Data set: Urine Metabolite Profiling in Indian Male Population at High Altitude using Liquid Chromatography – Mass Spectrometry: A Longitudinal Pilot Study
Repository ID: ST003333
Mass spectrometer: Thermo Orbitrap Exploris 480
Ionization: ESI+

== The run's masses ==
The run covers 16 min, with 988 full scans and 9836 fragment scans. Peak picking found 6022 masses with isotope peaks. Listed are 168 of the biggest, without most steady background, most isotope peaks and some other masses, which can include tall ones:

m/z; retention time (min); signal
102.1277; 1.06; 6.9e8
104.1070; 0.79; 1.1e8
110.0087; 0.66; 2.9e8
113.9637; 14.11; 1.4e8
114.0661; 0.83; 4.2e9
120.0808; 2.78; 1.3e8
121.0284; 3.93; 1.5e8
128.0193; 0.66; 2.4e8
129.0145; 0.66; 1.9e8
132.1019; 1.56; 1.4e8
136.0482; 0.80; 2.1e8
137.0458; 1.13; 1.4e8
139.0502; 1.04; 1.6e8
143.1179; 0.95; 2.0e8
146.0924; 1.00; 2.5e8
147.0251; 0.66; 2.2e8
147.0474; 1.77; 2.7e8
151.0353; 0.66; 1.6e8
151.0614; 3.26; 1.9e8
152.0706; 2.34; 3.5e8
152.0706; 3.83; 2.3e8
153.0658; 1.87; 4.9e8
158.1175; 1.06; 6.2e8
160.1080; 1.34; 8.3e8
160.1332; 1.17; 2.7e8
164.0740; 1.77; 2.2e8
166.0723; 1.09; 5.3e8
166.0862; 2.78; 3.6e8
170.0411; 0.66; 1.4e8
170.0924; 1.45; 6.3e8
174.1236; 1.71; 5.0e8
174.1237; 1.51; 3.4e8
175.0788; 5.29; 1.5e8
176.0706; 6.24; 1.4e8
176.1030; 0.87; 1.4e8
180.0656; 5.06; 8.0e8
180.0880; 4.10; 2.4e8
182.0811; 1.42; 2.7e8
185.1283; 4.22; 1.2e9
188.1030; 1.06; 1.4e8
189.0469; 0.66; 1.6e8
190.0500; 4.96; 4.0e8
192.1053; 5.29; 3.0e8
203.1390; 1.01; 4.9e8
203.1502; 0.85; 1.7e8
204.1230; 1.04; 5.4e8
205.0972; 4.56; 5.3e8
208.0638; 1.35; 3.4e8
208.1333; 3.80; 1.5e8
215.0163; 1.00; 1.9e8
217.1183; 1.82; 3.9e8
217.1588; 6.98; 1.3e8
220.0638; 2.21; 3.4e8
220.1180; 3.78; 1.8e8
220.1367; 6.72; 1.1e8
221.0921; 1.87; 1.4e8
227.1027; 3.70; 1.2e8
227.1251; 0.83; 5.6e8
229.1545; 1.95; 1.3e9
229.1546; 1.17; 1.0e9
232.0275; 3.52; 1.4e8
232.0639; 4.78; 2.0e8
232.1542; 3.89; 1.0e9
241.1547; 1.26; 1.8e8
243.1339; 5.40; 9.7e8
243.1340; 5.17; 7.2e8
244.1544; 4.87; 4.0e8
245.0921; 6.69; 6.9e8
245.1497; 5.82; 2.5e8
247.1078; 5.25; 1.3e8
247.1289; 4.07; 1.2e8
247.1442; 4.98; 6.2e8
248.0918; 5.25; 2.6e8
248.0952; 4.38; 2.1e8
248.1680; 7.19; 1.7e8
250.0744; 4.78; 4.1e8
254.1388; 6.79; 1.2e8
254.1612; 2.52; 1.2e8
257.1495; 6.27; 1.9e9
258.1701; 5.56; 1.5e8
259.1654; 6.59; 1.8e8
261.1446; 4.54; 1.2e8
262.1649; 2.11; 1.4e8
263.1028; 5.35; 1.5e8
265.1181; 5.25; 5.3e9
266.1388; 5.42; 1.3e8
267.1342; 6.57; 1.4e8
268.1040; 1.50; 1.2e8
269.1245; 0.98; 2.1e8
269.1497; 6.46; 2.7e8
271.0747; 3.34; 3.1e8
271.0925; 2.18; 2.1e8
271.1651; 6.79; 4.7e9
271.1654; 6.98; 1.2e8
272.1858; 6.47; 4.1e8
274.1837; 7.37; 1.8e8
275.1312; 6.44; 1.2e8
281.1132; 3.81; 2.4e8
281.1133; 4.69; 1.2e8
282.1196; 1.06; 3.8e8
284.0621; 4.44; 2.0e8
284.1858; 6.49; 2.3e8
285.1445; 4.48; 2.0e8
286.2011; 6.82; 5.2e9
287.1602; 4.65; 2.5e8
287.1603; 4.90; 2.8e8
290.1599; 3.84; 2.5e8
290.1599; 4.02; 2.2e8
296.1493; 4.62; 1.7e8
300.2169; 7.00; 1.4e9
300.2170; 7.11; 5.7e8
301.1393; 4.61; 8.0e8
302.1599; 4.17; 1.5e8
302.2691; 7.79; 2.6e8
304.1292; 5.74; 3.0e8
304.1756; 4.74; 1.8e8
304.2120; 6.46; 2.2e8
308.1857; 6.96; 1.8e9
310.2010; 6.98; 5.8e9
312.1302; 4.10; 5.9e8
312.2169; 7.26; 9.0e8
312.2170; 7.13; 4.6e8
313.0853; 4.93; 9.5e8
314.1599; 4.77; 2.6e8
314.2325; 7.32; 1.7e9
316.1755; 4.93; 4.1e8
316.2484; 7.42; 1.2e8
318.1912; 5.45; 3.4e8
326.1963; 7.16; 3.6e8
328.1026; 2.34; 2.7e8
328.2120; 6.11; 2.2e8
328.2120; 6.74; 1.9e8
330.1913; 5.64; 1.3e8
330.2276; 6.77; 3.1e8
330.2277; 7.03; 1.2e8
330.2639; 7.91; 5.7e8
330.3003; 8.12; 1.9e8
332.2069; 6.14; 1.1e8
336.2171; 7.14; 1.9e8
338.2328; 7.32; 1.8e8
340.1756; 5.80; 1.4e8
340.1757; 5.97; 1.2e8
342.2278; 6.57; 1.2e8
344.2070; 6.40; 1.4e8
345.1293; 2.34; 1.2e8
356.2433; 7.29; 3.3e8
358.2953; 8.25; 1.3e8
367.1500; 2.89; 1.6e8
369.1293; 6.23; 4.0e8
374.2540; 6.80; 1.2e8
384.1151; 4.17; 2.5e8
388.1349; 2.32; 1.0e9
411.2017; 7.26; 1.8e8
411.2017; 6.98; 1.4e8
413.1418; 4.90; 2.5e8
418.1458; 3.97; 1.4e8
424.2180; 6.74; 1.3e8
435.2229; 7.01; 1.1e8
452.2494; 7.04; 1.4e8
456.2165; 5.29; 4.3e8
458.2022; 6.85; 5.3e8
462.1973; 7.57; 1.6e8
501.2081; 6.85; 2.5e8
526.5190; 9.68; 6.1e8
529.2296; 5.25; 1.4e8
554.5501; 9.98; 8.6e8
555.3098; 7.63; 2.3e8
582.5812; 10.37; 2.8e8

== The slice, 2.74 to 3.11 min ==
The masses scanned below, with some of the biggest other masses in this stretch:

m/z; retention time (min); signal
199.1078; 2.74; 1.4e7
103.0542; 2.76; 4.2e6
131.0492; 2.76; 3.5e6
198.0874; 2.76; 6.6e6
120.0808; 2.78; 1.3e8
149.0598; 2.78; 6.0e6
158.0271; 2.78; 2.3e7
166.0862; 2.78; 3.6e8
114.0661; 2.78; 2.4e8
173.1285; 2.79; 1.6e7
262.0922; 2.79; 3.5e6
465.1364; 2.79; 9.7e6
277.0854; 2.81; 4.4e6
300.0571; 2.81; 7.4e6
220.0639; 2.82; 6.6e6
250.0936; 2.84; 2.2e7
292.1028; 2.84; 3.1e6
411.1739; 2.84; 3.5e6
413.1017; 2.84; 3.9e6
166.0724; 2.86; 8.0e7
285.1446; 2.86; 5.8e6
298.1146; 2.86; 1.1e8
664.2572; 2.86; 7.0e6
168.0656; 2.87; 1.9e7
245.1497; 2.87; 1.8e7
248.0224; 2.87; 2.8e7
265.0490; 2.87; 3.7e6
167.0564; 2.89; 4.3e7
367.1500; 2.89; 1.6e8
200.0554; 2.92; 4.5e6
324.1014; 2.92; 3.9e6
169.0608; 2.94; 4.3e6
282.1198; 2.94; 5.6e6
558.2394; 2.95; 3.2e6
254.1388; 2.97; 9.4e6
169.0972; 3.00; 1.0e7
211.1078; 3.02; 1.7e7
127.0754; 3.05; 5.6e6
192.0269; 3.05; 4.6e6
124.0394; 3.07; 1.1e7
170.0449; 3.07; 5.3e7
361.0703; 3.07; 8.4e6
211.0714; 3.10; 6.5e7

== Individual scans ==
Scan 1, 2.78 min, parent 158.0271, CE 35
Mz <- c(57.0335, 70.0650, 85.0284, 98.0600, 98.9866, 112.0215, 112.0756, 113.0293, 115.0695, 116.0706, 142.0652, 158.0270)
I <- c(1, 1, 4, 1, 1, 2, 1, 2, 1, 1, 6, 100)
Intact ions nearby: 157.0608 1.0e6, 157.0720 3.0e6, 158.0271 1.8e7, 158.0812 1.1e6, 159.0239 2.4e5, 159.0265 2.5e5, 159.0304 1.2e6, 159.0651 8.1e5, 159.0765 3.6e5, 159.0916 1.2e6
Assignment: Ion formula probably C6H8NO2S+. (p = 0.51).
Fragment ions:
57.0335 = C3H5O+
70.0650 = C4H8N+
85.0284 = C4H5O2+
98.0600 = C5H8NO+
112.0215 = C5H6NS+
158.0270 = precursor

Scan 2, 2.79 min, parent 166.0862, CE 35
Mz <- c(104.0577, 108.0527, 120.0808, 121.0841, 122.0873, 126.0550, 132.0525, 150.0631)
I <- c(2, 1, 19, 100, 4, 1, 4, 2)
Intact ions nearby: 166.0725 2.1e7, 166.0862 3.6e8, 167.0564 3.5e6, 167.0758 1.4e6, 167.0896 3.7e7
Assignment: Composition C9H12NO2+; not identified further. Some main peaks are unassigned, so the spectrum may be mixed.

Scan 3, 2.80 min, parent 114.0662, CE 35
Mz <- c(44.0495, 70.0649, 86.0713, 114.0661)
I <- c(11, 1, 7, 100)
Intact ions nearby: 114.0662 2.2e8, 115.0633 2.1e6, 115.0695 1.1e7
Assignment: Likely formula C4H7N3O ([M+H]+, ion C4H8N3O+). (p = 0.78).
Fragment ions:
44.0495 = C2H6N+
86.0713 = C3H8N3+
114.0661 = precursor
Structure candidates for C4H7N3O [M+H]+, most likely first:
0.36 Creatinine, CN1CC(=O)NC1=N
0.64 other

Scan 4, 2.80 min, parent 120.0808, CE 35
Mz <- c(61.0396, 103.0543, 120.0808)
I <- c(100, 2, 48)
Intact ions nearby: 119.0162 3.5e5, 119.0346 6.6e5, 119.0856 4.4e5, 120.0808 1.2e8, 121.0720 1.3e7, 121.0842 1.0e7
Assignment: Elutes with scan 2, which has this ion among its fragments, so it may be a piece broken off in the ion source. From this scan alone: Ion formula probably C8H10N+. Possibly formed in the source. Some main peaks are unassigned, so the spectrum may be mixed.

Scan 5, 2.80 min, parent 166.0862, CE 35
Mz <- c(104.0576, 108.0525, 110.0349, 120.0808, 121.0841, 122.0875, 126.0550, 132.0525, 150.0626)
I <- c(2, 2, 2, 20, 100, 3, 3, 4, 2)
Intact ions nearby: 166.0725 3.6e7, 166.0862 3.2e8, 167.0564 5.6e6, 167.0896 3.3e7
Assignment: Composition C9H12NO2+; not identified further. Some main peaks are unassigned, so the spectrum may be mixed.

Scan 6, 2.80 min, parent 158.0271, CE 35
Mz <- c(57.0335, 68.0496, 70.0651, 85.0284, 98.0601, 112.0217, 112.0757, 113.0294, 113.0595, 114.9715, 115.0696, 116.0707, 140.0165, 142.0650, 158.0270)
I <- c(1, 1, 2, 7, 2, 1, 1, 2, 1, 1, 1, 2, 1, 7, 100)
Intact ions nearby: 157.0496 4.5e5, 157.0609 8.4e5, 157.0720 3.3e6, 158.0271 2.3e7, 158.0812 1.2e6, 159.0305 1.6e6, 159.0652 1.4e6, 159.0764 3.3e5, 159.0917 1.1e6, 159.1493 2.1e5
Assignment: Ion formula probably C6H8NO2S+. (p = 0.51).
Fragment ions:
57.0335 = C3H5O+
68.0496 = C4H6N+
70.0651 = C4H8N+
85.0284 = C4H5O2+
98.0601 = C5H8NO+
112.0217 = C5H6NS+
140.0165 = C6H6NOS+
158.0270 = precursor

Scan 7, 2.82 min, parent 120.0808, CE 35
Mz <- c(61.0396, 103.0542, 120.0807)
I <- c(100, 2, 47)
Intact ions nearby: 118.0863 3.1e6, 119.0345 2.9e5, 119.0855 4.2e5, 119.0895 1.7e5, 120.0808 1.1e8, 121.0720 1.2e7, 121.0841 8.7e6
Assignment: Elutes with scan 2, whose fragments include this mass, so it may be a piece broken off in the ion source. From this scan alone: Ion formula probably C8H10N+. Possibly formed in the source. Some main peaks are unassigned, so the spectrum may be mixed.

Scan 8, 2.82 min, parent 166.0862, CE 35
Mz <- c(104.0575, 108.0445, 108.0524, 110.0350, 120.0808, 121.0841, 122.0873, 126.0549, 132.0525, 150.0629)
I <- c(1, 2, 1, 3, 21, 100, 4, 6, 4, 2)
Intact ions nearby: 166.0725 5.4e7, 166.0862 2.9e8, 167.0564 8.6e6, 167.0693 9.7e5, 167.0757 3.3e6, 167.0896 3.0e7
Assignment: Composition C9H12NO2+; not identified further. Some main peaks are unassigned, so the spectrum may be mixed.

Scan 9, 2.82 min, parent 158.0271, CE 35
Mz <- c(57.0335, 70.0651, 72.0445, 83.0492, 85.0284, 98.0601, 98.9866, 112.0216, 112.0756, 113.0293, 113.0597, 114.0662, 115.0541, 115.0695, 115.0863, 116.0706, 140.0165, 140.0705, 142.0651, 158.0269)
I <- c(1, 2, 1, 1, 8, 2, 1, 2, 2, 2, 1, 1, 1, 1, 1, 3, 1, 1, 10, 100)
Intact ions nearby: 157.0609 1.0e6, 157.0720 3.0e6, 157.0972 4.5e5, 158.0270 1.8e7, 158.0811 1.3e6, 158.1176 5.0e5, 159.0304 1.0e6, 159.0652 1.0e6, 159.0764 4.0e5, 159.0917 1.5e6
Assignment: Ion formula probably C6H8NO2S+. (p = 0.51).
Fragment ions:
57.0335 = C3H5O+
70.0651 = C4H8N+
72.0445 = C3H6NO+
83.0492 = C5H7O+
85.0284 = C4H5O2+
98.0601 = C5H8NO+
112.0216 = C5H6NS+
140.0165 = C6H6NOS+
158.0269 = precursor

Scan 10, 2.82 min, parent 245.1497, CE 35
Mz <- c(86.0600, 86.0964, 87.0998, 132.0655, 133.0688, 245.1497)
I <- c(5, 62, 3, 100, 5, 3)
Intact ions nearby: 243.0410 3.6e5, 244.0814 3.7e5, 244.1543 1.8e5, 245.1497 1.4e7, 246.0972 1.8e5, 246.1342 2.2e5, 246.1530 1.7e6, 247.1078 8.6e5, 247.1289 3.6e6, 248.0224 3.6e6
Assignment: [M+H]+ of C11H20N2O4; probably CC(C)CC(N)C(=O)N1CC(O)CC1C(=O)O or a near isomer. (p = 0.70). Likely class: Carboxylic acids and derivatives.
Fragment ions:
86.0600 = C4H8NO+
86.0964 = C5H12N+
132.0655 = C5H10NO3+
245.1497 = precursor

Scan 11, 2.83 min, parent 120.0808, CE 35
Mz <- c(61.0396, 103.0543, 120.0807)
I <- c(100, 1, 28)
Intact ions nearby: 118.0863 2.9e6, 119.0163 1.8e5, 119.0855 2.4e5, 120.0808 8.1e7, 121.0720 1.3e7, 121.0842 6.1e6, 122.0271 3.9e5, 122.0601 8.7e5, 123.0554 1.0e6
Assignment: Appears at about the same time as scan 2, which has this ion among its fragments, so it may be a piece formed before the scan. From this scan alone: Ion formula probably C8H10N+. Possibly formed in the source. Some main peaks are unassigned, so the spectrum may be mixed.

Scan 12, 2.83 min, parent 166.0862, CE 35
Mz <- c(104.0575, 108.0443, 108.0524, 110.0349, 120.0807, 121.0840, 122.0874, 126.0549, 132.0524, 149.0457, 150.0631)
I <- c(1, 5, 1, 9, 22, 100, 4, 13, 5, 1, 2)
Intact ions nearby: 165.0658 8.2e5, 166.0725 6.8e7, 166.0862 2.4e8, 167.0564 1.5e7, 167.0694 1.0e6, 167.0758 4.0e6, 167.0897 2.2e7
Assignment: Composition C9H12NO2+; not identified further. Some main peaks are unassigned, so the spectrum may be mixed.

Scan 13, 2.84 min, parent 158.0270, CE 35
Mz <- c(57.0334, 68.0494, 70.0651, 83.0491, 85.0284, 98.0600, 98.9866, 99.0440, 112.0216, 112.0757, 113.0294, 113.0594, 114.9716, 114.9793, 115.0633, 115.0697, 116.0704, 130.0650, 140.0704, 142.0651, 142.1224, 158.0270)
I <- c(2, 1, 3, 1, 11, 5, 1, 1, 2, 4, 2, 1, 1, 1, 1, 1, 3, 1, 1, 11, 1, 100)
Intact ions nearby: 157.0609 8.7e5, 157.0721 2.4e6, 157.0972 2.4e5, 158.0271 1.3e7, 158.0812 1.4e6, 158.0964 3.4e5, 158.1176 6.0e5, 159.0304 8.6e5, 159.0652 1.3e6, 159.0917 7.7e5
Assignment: Ion formula probably C6H8NO2S+. (p = 0.51).
Fragment ions:
57.0334 = C3H5O+
68.0494 = C4H6N+
70.0651 = C4H8N+
83.0491 = C5H7O+
85.0284 = C4H5O2+
98.0600 = C5H8NO+
99.0440 = C5H7O2+
112.0216 = C5H6NS+
158.0270 = precursor

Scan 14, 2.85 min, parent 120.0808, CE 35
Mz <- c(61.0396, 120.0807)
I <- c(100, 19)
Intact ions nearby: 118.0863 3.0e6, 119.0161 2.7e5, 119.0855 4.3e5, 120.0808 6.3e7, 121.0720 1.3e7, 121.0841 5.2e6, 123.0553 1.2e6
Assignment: Elutes with scan 2, whose fragments include this mass, so it may be a piece formed before the scan. From this scan alone: Composition C8H10N+; not identified further. A better scan would help confirm this. Some main peaks are unassigned, so the spectrum may be mixed.

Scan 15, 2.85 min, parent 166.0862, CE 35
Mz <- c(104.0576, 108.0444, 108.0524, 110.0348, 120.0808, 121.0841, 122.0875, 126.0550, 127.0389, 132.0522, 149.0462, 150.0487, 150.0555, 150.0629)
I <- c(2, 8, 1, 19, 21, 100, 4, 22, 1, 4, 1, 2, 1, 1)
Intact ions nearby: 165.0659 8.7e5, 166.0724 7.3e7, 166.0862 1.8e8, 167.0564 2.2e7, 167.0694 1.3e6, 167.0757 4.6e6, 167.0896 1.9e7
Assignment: Composition C9H12NO2+; not identified further. Some main peaks are unassigned, so the spectrum may be mixed.

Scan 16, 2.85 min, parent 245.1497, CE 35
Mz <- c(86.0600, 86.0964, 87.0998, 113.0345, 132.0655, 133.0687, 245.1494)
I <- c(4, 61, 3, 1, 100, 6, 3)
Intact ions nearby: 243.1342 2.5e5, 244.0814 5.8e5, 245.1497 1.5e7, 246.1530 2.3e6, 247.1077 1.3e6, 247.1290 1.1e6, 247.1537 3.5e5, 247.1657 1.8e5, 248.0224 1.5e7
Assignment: [M+H]+ of C11H20N2O4; probably CC(C)CC(N)C(=O)N1CC(O)CC1C(=O)O or a near isomer. (p = 0.70). Likely class: Carboxylic acids and derivatives.
Fragment ions:
86.0964 = C5H12N+
132.0655 = C5H10NO3+
245.1494 = precursor

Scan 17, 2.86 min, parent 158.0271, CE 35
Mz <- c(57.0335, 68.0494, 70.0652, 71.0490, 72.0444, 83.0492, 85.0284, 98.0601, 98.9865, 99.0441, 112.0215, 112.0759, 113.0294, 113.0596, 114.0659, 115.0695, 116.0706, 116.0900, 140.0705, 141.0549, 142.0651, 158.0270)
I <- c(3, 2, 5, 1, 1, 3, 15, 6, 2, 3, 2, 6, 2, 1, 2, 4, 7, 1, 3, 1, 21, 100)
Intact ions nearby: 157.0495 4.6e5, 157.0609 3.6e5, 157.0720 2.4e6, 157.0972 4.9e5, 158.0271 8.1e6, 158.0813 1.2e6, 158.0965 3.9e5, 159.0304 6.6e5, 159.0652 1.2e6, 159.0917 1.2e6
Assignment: Ion formula probably C6H8NO2S+.

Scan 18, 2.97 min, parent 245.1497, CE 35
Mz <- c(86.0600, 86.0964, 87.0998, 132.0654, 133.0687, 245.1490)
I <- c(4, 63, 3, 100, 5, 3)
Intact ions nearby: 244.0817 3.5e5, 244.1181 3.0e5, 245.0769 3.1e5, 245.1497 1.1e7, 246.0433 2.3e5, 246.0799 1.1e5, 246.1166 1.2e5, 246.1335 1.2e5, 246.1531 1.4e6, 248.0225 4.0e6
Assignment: [M+H]+ of C11H20N2O4; probably CC(C)CC(N)C(=O)N1CC(O)CC1C(=O)O or a near isomer. (p = 0.70).
Fragment ions:
86.0964 = C5H12N+
132.0654 = C5H10NO3+
245.1490 = precursor

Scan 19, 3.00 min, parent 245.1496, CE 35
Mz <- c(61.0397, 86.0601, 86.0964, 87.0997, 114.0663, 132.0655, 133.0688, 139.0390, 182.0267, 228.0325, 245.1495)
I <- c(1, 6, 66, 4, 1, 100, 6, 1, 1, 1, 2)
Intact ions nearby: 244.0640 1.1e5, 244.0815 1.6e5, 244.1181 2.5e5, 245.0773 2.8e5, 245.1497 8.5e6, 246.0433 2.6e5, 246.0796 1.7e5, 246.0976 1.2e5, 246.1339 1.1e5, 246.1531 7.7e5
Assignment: [M+H]+ of C11H20N2O4; probably CC(C)CC(N)C(=O)N1CC(O)CC1C(=O)O or a near isomer. (p = 0.70). Likely class: Carboxylic acids and derivatives.
Fragment ions:
86.0601 = C4H8NO+
86.0964 = C5H12N+
132.0655 = C5H10NO3+
245.1495 = precursor

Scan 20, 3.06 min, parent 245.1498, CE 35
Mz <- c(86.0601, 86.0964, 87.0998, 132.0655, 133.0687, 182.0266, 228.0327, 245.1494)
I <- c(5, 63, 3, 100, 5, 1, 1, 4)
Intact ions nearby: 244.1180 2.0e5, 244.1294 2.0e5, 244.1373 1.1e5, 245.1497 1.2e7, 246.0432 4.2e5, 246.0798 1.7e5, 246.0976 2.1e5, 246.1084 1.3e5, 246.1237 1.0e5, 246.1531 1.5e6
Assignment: [M+H]+ of C11H20N2O4; probably CC(C)CC(N)C(=O)N1CC(O)CC1C(=O)O or a near isomer. (p = 0.70). Likely class: Carboxylic acids and derivatives.
Fragment ions:
86.0601 = C4H8NO+
86.0964 = C5H12N+
132.0655 = C5H10NO3+
245.1494 = precursor

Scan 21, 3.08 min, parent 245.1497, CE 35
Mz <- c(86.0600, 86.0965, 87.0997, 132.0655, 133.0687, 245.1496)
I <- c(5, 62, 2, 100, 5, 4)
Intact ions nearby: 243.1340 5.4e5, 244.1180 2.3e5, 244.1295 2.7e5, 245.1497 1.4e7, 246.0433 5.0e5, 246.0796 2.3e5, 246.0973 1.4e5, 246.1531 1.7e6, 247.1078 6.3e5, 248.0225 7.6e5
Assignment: [M+H]+ of C11H20N2O4; probably CC(C)CC(N)C(=O)N1CC(O)CC1C(=O)O or a near isomer. (p = 0.70).
Fragment ions:
86.0600 = C4H8NO+
86.0965 = C5H12N+
132.0655 = C5H10NO3+
245.1496 = precursor

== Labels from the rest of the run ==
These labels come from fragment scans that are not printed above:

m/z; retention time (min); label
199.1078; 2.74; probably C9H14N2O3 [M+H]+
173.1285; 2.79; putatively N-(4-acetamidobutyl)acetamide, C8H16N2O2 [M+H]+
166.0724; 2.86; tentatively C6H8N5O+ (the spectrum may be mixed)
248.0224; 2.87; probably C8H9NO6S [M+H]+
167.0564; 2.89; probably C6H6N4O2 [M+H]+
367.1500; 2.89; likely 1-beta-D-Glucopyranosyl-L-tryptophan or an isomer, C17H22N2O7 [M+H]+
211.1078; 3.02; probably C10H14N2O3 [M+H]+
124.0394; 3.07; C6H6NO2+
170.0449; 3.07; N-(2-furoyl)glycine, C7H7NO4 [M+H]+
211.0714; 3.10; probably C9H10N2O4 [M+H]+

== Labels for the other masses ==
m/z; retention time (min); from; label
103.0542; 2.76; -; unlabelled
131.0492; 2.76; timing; probably [M+H-H2O]+ of the molecule that gives 166.0862 (C9H8O2)
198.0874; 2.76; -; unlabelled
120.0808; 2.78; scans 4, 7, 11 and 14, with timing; C8H10N+, probably an in-source fragment of the molecule that gives 166.0862 (C9H8O2)
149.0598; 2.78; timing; probably [M+H]+ of the molecule that gives 166.0862 (C9H8O2)
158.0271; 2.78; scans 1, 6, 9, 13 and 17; tentatively C6H8NO2S+
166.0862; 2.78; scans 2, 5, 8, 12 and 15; probably C9H12NO2+ (the spectrum may be mixed), which with 149.0598, 131.0492 and 120.0808 fits [M+NH4]+ of C9H8O2
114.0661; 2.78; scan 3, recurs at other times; probably C4H7N3O [M+H]+ (perhaps background, or a peak's tail)
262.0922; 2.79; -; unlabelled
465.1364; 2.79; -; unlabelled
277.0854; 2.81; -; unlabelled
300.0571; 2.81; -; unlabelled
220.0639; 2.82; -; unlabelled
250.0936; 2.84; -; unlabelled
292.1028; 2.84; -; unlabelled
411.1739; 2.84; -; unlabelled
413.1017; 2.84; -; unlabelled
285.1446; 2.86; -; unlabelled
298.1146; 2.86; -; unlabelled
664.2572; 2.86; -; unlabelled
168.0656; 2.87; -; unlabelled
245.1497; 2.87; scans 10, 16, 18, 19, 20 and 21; likely CC(C)CC(N)C(=O)N1CC(O)CC1C(=O)O or an isomer, C11H20N2O4 [M+H]+
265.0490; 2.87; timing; probably [M+NH4]+ of the molecule that gives 248.0224 (C8H9NO6S)
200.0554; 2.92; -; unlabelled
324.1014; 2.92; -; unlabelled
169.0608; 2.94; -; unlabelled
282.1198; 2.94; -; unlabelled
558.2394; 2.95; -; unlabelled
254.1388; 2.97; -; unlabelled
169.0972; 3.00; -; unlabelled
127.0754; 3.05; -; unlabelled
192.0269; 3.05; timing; probably [M+Na]+ of the molecule that gives 170.0449 (N-(2-furoyl)glycine)
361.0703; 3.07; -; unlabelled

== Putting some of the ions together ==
- At 2.78 min, 4 masses probably come from one molecule, C9H8O2: 166.0862 [M+NH4]+, 149.0598 [M+H]+, 131.0492 [M+H-H2O]+ and 120.0808 fragment.
- At 2.87 min, 2 masses probably come from one molecule, C8H9NO6S: 248.0224 [M+H]+ and 265.0490 [M+NH4]+.
- At 3.07 min, 2 masses probably come from one molecule, N-(2-furoyl)glycine (C7H7NO4): 170.0449 [M+H]+ and 192.0269 [M+Na]+.